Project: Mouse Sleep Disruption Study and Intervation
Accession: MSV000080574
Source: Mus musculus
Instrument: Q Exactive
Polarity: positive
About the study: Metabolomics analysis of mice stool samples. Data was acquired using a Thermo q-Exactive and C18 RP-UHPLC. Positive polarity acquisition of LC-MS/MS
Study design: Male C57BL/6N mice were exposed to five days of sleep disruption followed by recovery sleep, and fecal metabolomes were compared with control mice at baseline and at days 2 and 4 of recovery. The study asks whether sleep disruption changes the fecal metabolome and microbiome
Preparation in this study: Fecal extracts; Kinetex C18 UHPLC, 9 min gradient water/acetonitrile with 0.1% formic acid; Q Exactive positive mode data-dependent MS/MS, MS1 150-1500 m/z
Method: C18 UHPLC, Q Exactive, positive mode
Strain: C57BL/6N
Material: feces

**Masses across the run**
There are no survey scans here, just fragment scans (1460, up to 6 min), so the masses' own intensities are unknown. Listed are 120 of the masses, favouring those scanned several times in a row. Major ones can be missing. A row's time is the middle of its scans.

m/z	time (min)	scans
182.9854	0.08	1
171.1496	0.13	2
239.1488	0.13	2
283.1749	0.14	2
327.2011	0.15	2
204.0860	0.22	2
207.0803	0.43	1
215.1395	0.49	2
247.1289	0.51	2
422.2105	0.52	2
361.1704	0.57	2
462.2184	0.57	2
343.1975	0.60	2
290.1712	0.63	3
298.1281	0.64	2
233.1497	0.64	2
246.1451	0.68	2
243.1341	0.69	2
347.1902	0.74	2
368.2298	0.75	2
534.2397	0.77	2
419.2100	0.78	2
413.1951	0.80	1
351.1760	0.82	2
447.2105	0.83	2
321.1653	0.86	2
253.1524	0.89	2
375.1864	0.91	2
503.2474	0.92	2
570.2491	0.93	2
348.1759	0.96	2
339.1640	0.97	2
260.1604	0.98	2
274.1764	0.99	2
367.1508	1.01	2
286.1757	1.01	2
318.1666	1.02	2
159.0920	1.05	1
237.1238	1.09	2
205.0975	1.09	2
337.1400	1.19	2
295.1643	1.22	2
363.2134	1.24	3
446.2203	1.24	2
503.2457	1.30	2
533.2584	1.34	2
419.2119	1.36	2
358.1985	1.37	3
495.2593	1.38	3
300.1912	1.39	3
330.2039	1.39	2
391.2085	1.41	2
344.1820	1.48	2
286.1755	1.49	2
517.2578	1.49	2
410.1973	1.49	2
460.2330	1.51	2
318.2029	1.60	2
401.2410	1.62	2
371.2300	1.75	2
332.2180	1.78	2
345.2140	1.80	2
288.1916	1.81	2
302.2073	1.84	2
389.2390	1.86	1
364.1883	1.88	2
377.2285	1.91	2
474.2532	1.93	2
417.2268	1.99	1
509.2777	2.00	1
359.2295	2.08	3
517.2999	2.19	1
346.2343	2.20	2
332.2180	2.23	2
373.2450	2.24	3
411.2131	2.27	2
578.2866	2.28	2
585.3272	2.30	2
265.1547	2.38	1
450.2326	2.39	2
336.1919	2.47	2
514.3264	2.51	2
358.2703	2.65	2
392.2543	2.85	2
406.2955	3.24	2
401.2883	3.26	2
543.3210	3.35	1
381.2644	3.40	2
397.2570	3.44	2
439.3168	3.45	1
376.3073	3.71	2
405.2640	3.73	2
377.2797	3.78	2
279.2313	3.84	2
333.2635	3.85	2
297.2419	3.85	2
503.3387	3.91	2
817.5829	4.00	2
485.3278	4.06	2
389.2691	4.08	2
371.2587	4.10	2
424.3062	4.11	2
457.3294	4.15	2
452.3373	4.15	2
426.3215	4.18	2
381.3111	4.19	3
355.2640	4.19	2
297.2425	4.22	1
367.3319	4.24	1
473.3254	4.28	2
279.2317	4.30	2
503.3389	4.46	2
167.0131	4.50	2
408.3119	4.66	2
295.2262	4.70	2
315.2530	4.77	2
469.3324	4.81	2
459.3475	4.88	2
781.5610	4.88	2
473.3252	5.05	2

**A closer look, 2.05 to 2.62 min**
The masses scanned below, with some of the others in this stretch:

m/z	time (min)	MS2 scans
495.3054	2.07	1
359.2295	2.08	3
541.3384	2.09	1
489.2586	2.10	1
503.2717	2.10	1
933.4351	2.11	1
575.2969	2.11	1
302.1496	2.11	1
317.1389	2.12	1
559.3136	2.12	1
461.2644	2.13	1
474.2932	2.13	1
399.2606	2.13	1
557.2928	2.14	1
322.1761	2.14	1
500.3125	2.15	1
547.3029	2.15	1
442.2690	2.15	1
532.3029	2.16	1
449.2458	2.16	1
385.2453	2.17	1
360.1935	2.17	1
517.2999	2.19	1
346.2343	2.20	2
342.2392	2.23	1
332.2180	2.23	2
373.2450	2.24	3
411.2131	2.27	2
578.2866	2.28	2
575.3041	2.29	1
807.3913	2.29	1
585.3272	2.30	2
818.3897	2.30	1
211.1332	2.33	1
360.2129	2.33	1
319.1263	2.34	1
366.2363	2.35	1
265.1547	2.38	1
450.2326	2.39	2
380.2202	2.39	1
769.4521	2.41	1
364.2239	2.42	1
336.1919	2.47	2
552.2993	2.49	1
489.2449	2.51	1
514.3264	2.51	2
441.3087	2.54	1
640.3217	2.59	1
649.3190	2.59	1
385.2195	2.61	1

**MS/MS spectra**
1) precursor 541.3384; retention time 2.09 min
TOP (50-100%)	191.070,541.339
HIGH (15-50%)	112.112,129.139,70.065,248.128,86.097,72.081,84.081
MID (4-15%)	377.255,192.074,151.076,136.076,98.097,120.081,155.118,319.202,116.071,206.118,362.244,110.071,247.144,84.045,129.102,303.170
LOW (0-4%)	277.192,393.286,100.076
C30H45N4O5+; most likely C30H44N4O5 as [M+H]+. No structure assigned. (p = 0.88).
Peaks: m/z 70.065 C4H8N+; m/z 72.081 C4H10N+; m/z 84.045 C4H6NO+; m/z 84.081 C5H10N+; m/z 86.097 C5H12N+; m/z 98.097 C6H12N+; m/z 110.071 C5H8N3+; m/z 112.112 C7H14N+; m/z 116.071 C5H10NO2+; m/z 129.102 C6H13N2O+; m/z 129.139 C7H17N2+; m/z 136.076 C8H10NO+; m/z 151.076 C9H11O2+; m/z 155.118 C8H15N2O+; m/z 191.070 C11H11O3+; m/z 206.118 C12H16NO2+; m/z 247.144 C14H19N2O2+; m/z 248.128 C14H18NO3+; m/z 303.170 C17H23N2O3+; m/z 319.202 C18H27N2O3+; m/z 362.244 C20H32N3O3+ (C10H13NO2 lost); m/z 377.255 C20H33N4O3+ (C10H12O2 lost); m/z 541.339 C30H45N4O5+ (precursor)

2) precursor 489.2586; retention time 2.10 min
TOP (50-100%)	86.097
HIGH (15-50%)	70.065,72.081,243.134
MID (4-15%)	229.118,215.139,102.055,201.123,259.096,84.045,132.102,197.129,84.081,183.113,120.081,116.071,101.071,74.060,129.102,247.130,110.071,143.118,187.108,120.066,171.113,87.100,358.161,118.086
C21H37N4O9+; most likely C21H36N4O9 as [M+H]+. No structure assigned. A better scan would help confirm this. (p = 0.73).
Peaks: m/z 70.065 C4H8N+; m/z 72.081 C4H10N+; m/z 74.060 C3H8NO+; m/z 84.045 C4H6NO+; m/z 84.081 C5H10N+; m/z 86.097 C5H12N+; m/z 101.071 C4H9N2O+; m/z 102.055 C4H8NO2+; m/z 110.071 C5H8N3+; m/z 116.071 C5H10NO2+; m/z 118.086 C5H12NO2+; m/z 129.102 C6H13N2O+; m/z 132.102 C6H14NO2+; m/z 143.118 C7H15N2O+; m/z 171.113 C8H15N2O2+; m/z 183.113 C9H15N2O2+; m/z 187.108 C8H15N2O3+; m/z 197.129 C10H17N2O2+; m/z 201.123 C9H17N2O3+; m/z 215.139 C10H19N2O3+; m/z 229.118 C10H17N2O4+; m/z 243.134 C11H19N2O4+; m/z 247.130 C10H19N2O5+; m/z 259.096 C15H15O4+; m/z 358.161 C15H24N3O7+ (C6H13NO2 lost)

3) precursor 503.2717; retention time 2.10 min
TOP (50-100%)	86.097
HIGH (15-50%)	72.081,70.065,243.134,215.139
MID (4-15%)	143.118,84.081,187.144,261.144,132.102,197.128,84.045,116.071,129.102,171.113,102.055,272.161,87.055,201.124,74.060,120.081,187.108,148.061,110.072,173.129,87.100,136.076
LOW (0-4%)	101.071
Best ion formula, uncertain: C22H39N4O9+. (p = 0.74).
Peaks: m/z 70.065 C4H8N+; m/z 72.081 C4H10N+; m/z 74.060 C3H8NO+; m/z 84.045 C4H6NO+; m/z 84.081 C5H10N+; m/z 86.097 C5H12N+; m/z 87.055 C3H7N2O+; m/z 102.055 C4H8NO2+; m/z 110.072 C5H8N3+; m/z 116.071 C5H10NO2+; m/z 129.102 C6H13N2O+; m/z 132.102 C6H14NO2+; m/z 136.076 C8H10NO+; m/z 143.118 C7H15N2O+; m/z 148.061 C5H10NO4+; m/z 171.113 C8H15N2O2+; m/z 173.129 C8H17N2O2+; m/z 187.108 C8H15N2O3+; m/z 187.144 C9H19N2O2+; m/z 197.128 C10H17N2O2+; m/z 201.124 C9H17N2O3+; m/z 215.139 C10H19N2O3+; m/z 243.134 C11H19N2O4+; m/z 261.144 C11H21N2O5+; m/z 272.161 C12H22N3O4+

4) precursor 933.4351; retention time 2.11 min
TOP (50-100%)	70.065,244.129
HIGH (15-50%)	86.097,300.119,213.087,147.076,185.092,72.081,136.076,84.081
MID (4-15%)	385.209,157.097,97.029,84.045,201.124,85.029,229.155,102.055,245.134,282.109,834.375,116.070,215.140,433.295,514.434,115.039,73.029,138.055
Low-mass fragments fit 147.076 C5H11N2O3+, 102.055 C4H8NO2+, 86.097 C5H12N+, 85.029 C4H5O2+, 84.081 C5H10N+, 84.045 C4H6NO+, 72.081 C4H10N+, 70.065 C4H8N+. Possible markers: 86.097 (leucine or isoleucine immonium), 84.081 (lysine or pipecolate immonium), 70.065 (proline immonium). Formula: undetermined. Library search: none.

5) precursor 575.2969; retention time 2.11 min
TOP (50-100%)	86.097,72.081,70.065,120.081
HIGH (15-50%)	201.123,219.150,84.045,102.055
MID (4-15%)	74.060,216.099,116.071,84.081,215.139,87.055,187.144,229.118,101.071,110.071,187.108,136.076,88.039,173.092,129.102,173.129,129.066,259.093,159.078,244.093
Low-mass fragments fit 173.092 C7H13N2O3+, 129.066 C5H9N2O2+, 116.071 C5H10NO2+, 110.071 C5H8N3+, 102.055 C4H8NO2+, 101.071 C4H9N2O+, 88.039 C3H6NO2+, 87.055 C3H7N2O+, 86.097 C5H12N+, 84.081 C5H10N+, 84.045 C4H6NO+, 74.060 C3H8NO+, 72.081 C4H10N+, 70.065 C4H8N+. Possible markers: 86.097 (leucine or isoleucine immonium), 84.045 (glutamate or glutamine fragment), 70.065 (proline immonium). Candidate ion formulas, none certain: C30H43N2O9+, score 0.24. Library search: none.

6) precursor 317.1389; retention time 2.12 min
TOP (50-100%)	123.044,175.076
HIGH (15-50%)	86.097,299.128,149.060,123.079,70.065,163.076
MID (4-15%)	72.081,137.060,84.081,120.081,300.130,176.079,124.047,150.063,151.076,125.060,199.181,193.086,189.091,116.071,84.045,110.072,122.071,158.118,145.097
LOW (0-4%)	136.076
Neutral losses: H2O to 299.128. Low-mass fragments fit 125.060 C7H9O2+, 116.071 C5H10NO2+, 86.097 C5H12N+, 84.081 C5H10N+, 72.081 C4H10N+, 70.065 C4H8N+. Possible markers: 86.097 (leucine or isoleucine immonium), 70.065 (proline immonium). Candidate ion formulas, none certain: C12H22N4O4P+, score 0.31. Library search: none.

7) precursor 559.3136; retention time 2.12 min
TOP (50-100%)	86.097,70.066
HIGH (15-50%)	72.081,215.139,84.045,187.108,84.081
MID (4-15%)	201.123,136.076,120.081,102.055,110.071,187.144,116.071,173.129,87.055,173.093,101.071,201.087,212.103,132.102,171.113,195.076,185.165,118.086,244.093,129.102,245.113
Low-mass fragments fit 118.086 C5H12NO2+, 116.071 C5H10NO2+, 102.055 C4H8NO2+, 101.071 C4H9N2O+, 87.055 C3H7N2O+, 86.097 C5H12N+, 84.081 C5H10N+, 84.045 C4H6NO+, 72.081 C4H10N+, 70.066 C4H8N+. Possible markers: 86.097 (leucine or isoleucine immonium), 84.081 (lysine or pipecolate immonium), 84.045 (glutamate or glutamine fragment). Formula: undetermined. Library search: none.

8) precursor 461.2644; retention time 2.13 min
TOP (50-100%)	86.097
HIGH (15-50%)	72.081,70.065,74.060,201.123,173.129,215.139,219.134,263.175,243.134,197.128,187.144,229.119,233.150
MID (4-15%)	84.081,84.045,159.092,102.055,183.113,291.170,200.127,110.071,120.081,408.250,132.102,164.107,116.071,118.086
Low-mass fragments fit 159.092 C10H11N2+, 118.086 C5H12NO2+, 116.071 C5H10NO2+, 110.071 C5H8N3+, 102.055 C4H8NO2+, 86.097 C5H12N+, 84.081 C5H10N+, 84.045 C4H6NO+, 74.060 C3H8NO+, 72.081 C4H10N+, 70.065 C4H8N+. Possible markers: 86.097 (leucine or isoleucine immonium), 70.065 (proline immonium). Candidate ion formulas, none certain: C25H37N2O6+, score 0.40. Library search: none.

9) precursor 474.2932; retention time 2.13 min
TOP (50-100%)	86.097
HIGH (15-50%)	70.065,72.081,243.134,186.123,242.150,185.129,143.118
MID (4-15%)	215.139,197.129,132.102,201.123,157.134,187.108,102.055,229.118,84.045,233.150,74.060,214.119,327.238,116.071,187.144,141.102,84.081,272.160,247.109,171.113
Best ion formula, uncertain: C21H40N5O7+. (p = 0.74).
Peaks: m/z 70.065 C4H8N+; m/z 72.081 C4H10N+; m/z 74.060 C3H8NO+; m/z 84.045 C4H6NO+; m/z 84.081 C5H10N+; m/z 86.097 C5H12N+; m/z 102.055 C4H8NO2+; m/z 116.071 C5H10NO2+; m/z 132.102 C6H14NO2+; m/z 141.102 C7H13N2O+; m/z 143.118 C7H15N2O+; m/z 157.134 C8H17N2O+; m/z 171.113 C8H15N2O2+; m/z 185.129 C9H17N2O2+; m/z 186.123 C8H16N3O2+; m/z 187.108 C8H15N2O3+; m/z 187.144 C9H19N2O2+; m/z 197.129 C10H17N2O2+; m/z 201.123 C9H17N2O3+; m/z 214.119 C9H16N3O3+; m/z 215.139 C10H19N2O3+; m/z 229.118 C10H17N2O4+; m/z 233.150 C10H21N2O4+; m/z 242.150 C11H20N3O3+; m/z 243.134 C11H19N2O4+; m/z 247.109 C13H15N2O3+; m/z 272.160 C12H22N3O4+; m/z 327.238 C16H31N4O3+ (C5H9NO4 lost)

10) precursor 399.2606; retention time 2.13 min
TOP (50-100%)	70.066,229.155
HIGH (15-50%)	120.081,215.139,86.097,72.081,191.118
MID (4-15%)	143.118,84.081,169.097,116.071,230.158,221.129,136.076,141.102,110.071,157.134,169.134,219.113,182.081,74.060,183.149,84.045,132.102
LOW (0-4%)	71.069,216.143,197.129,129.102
[M+H]+ of C19H34N4O5; a weak lead is CCC(C)C(NC(=O)C1CCCN1C(=O)C(NC(=O)C(C)N)C(C)C)C(=O)O or something close to it. (p = 0.52). Likely class: Polypeptides.
Peaks: m/z 70.066 C4H8N+; m/z 72.081 C4H10N+; m/z 74.060 C3H8NO+; m/z 84.045 C4H6NO+; m/z 84.081 C5H10N+; m/z 86.097 C5H12N+; m/z 110.071 C5H8N3+; m/z 116.071 C5H10NO2+; m/z 132.102 C6H14NO2+; m/z 136.076 C8H10NO+; m/z 141.102 C7H13N2O+; m/z 143.118 C7H15N2O+; m/z 157.134 C8H17N2O+; m/z 169.097 C8H13N2O2+; m/z 169.134 C9H17N2O+; m/z 182.081 C9H12NO3+; m/z 183.149 C10H19N2O+; m/z 191.118 C11H15N2O+; m/z 215.139 C10H19N2O3+ (C9H16N2O2 lost); m/z 219.113 C12H15N2O2+; m/z 221.129 C12H17N2O2+ (C7H18N2O3 lost); m/z 229.155 C11H21N2O3+ (C8H14N2O2 lost)
Structure candidates for C19H34N4O5 [M+H]+, most likely first: CCC(C)C(NC(=O)C1CCCN1C(=O)C(NC(=O)C(C)N)C(C)C)C(=O)O: 0.12; CCC(C)C(NC(=O)C1CCCN1C(=O)C(C)NC(=O)C(N)C(C)C)C(=O)O (in silico): 0.04; not listed: 0.84

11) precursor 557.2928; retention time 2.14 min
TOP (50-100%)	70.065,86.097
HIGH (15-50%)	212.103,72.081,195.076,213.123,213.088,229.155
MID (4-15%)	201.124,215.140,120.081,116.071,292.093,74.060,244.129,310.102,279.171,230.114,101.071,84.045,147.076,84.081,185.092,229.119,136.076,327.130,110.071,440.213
C24H41N6O9+; most likely C24H40N6O9 as [M+H]+. No structure assigned. (p = 0.76).
Peaks: m/z 70.065 C4H8N+; m/z 72.081 C4H10N+; m/z 74.060 C3H8NO+; m/z 84.045 C4H6NO+; m/z 84.081 C5H10N+; m/z 86.097 C5H12N+; m/z 101.071 C4H9N2O+; m/z 110.071 C5H8N3+; m/z 116.071 C5H10NO2+; m/z 136.076 C8H10NO+; m/z 147.076 C5H11N2O3+; m/z 185.092 C8H13N2O3+; m/z 195.076 C9H11N2O3+; m/z 201.124 C9H17N2O3+; m/z 212.103 C9H14N3O3+; m/z 213.123 C10H17N2O3+; m/z 215.140 C10H19N2O3+; m/z 229.155 C11H21N2O3+; m/z 230.114 C9H16N3O4+; m/z 244.129 C10H18N3O4+; m/z 279.171 C15H23N2O3+; m/z 292.093 C13H14N3O5+; m/z 327.130 C13H19N4O6+; m/z 440.213 C19H30N5O7+ (C5H11NO2 lost)

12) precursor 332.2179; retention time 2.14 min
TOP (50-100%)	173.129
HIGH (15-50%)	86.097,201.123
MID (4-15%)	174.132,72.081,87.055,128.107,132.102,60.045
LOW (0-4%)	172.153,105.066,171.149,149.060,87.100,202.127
C15H30N3O5+; most likely C15H29N3O5 as [M+H]+. No structure assigned. (p = 0.99). Likely class: Carboxylic acids and derivatives.
Peaks: m/z 60.045 C2H6NO+; m/z 72.081 C4H10N+; m/z 86.097 C5H12N+; m/z 87.055 C3H7N2O+; m/z 128.107 C7H14NO+; m/z 132.102 C6H14NO2+; m/z 173.129 C8H17N2O2+ (C7H13NO3 lost); m/z 201.123 C9H17N2O3+ (C6H13NO2 lost)
Structure candidates for C15H29N3O5 [M+H]+, most likely first: Ser-Ile-Ile, CCC(C)C(NC(=O)C(NC(=O)C(N)CO)C(C)CC)C(=O)O: 0.16; Ser-Ile-Leu, CCC(C)C(NC(=O)C(N)CO)C(=O)NC(CC(C)C)C(=O)O: 0.10; Ser-Leu-Leu, CC(C)CC(NC(=O)C(CC(C)C)NC(=O)C(N)CO)C(=O)O: 0.04; Ser-Leu-Ile, CCC(C)C(NC(=O)C(CC(C)C)NC(=O)C(N)CO)C(=O)O: 0.04; not listed: 0.66

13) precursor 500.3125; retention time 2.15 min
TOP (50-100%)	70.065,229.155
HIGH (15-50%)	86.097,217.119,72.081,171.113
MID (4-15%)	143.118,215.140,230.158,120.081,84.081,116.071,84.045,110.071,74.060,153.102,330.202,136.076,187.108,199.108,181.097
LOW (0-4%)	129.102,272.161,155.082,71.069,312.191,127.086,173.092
Candidate ion formulas, none certain: C28H42N3O5+, score 0.59. The first would be C28H41N3O5 as [M+H]+. If C28H42N3O5+: fragment formulas: 330.202 C15H28N3O5+, 229.155 C11H21N2O3+, 217.119 C9H17N2O4+, 215.140 C10H19N2O3+, 199.108 C9H15N2O3+, 187.108 C8H15N2O3+, 181.097 C9H13N2O2+, 171.113 C8H15N2O2+, 153.102 C8H13N2O+, 143.118 C7H15N2O+, 136.076 C8H10NO+, 116.071 C5H10NO2+, 110.071 C5H8N3+, 86.097 C5H12N+, 84.081 C5H10N+, 84.045 C4H6NO+, 74.060 C3H8NO+, 72.081 C4H10N+, 70.065 C4H8N+. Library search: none.

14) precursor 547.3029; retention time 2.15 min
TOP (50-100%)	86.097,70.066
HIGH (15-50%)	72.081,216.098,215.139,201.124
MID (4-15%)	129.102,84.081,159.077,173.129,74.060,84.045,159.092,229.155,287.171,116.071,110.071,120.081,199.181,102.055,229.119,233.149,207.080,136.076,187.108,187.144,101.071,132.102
Best ion formula, uncertain: C26H47N2O8S+. The call may need more than this one scan. (p = 0.61).
Peaks: m/z 70.066 C4H8N+; m/z 72.081 C4H10N+; m/z 74.060 C3H8NO+; m/z 84.045 C4H6NO+; m/z 84.081 C5H10N+; m/z 86.097 C5H12N+; m/z 101.071 C4H9N2O+; m/z 102.055 C4H8NO2+; m/z 116.071 C5H10NO2+; m/z 129.102 C6H13N2O+; m/z 132.102 C6H14NO2+; m/z 136.076 C8H10NO+; m/z 159.077 C6H11N2O3+; m/z 159.092 C10H11N2+; m/z 173.129 C8H17N2O2+; m/z 187.108 C8H15N2O3+; m/z 187.144 C9H19N2O2+; m/z 199.181 C11H23N2O+; m/z 201.124 C9H17N2O3+; m/z 215.139 C10H19N2O3+; m/z 216.098 C14H16S+•; m/z 229.119 C10H17N2O4+; m/z 229.155 C11H21N2O3+; m/z 233.149 C10H21N2O4+; m/z 287.171 C18H25NS+•

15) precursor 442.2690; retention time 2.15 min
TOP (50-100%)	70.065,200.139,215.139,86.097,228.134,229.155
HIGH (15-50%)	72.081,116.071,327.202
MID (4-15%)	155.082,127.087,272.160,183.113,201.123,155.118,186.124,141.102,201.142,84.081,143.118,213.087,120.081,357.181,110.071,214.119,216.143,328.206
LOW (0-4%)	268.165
C20H36N5O6+; most likely C20H35N5O6 as [M+H]+. No structure assigned. (p = 0.90). Likely class: Carboxylic acids and derivatives.
Peaks: m/z 70.065 C4H8N+; m/z 72.081 C4H10N+; m/z 84.081 C5H10N+; m/z 86.097 C5H12N+; m/z 110.071 C5H8N3+; m/z 116.071 C5H10NO2+; m/z 127.087 C6H11N2O+; m/z 141.102 C7H13N2O+; m/z 143.118 C7H15N2O+; m/z 155.082 C7H11N2O2+; m/z 155.118 C8H15N2O+; m/z 183.113 C9H15N2O2+; m/z 186.124 C8H16N3O2+; m/z 200.139 C9H18N3O2+; m/z 201.123 C9H17N2O3+; m/z 213.087 C9H13N2O4+; m/z 214.119 C9H16N3O3+; m/z 215.139 C10H19N2O3+; m/z 228.134 C10H18N3O3+; m/z 229.155 C11H21N2O3+; m/z 272.160 C12H22N3O4+ (C8H14N2O2 lost); m/z 327.202 C15H27N4O4+ (C5H9NO2 lost)
Structure candidates for C20H35N5O6 [M+H]+, most likely first: CCC(C)C(NC(=O)C(N)CC(N)=O)C(=O)NC(C(=O)N1CCCC1C(=O)O)C(C)C (in silico): 0.10; CC(C)CC(NC(=O)C(N)CC(N)=O)C(=O)NC(C(=O)N1CCCC1C(=O)O)C(C)C (in silico): 0.03; not listed: 0.87

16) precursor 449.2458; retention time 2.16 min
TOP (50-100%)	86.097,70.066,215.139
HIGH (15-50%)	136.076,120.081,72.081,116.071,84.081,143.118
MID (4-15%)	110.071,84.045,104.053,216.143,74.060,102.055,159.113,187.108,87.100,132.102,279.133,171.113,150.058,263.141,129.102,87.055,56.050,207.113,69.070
Low-mass fragments fit 116.071 C5H10NO2+, 102.055 C4H8NO2+, 87.055 C3H7N2O+, 86.097 C5H12N+, 84.081 C5H10N+, 84.045 C4H6NO+, 74.060 C3H8NO+, 72.081 C4H10N+, 70.066 C4H8N+, 56.050 C3H6N+. Possible markers: 86.097 (leucine or isoleucine immonium), 84.081 (lysine or pipecolate immonium), 70.066 (proline immonium). Candidate ion formulas, none certain: C24H37N2O4S+, score 0.19. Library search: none.

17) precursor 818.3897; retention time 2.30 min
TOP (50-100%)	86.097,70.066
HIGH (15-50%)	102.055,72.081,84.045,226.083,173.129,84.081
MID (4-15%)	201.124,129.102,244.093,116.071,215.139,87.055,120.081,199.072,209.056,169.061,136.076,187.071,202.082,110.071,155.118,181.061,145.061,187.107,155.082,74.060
Low-mass fragments fit 169.061 C7H9N2O3+, 155.118 C8H15N2O+, 155.082 C7H11N2O2+, 145.061 C5H9N2O3+, 116.071 C5H10NO2+, 110.071 C5H8N3+, 102.055 C4H8NO2+, 87.055 C3H7N2O+, 86.097 C5H12N+, 84.081 C5H10N+, 84.045 C4H6NO+, 74.060 C3H8NO+, 72.081 C4H10N+, 70.066 C4H8N+. Possible markers: 86.097 (leucine or isoleucine immonium), 84.081 (lysine or pipecolate immonium), 84.045 (glutamate or glutamine fragment). Formula: undetermined. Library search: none.

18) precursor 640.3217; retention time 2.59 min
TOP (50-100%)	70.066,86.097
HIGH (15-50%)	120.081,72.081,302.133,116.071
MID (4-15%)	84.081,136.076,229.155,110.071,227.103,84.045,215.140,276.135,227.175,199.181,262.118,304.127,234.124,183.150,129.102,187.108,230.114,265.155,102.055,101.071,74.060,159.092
Low-mass fragments fit 159.092 C10H11N2+, 116.071 C5H10NO2+, 110.071 C5H8N3+, 102.055 C4H8NO2+, 101.071 C4H9N2O+, 86.097 C5H12N+, 84.081 C5H10N+, 84.045 C4H6NO+, 74.060 C3H8NO+, 72.081 C4H10N+, 70.066 C4H8N+. Possible markers: 86.097 (leucine or isoleucine immonium), 70.066 (proline immonium). Formula: undetermined. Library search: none.

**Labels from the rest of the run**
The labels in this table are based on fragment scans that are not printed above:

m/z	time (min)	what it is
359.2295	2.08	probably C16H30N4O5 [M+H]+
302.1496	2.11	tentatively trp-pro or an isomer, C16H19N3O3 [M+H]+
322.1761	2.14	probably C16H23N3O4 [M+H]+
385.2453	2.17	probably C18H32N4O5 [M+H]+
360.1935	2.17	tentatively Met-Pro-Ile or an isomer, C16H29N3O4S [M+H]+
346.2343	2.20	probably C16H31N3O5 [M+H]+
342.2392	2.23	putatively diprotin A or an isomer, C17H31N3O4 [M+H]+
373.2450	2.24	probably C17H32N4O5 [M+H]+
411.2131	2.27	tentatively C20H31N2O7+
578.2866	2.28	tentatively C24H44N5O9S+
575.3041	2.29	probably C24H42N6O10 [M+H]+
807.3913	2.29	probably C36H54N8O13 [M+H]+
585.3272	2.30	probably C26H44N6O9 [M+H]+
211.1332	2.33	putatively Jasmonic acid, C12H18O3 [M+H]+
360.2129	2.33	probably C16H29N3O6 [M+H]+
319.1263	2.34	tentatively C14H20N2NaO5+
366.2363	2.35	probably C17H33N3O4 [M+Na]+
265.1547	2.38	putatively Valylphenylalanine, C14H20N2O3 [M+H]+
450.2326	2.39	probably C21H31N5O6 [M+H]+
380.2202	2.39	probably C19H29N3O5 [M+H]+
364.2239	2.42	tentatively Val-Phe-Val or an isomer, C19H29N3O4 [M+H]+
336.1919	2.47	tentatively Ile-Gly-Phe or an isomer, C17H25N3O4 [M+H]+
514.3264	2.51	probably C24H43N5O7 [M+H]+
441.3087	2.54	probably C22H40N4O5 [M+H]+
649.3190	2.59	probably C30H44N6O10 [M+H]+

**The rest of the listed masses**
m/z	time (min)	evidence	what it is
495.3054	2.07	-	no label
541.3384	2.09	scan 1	probably C30H44N4O5 [M+H]+
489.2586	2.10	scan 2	probably C21H36N4O9 [M+H]+
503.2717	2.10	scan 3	tentatively C22H39N4O9+
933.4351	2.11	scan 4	no label
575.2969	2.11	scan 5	no label
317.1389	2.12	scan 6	no label
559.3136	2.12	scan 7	no label
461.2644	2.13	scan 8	no label
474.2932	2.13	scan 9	tentatively C21H40N5O7+
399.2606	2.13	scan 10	tentatively CCC(C)C(NC(=O)C1CCCN1C(=O)C(NC(=O)C(C)N)C(C)C)C(=O)O or an isomer, C19H34N4O5 [M+H]+
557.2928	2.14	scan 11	probably C24H40N6O9 [M+H]+
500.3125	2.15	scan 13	no label
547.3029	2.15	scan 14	tentatively C26H47N2O8S+
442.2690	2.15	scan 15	probably C20H35N5O6 [M+H]+
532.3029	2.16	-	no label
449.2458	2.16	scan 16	no label
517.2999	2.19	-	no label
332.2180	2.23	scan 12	probably C15H29N3O5 [M+H]+
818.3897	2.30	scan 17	no label
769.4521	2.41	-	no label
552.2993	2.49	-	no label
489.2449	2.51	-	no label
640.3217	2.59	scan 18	no label
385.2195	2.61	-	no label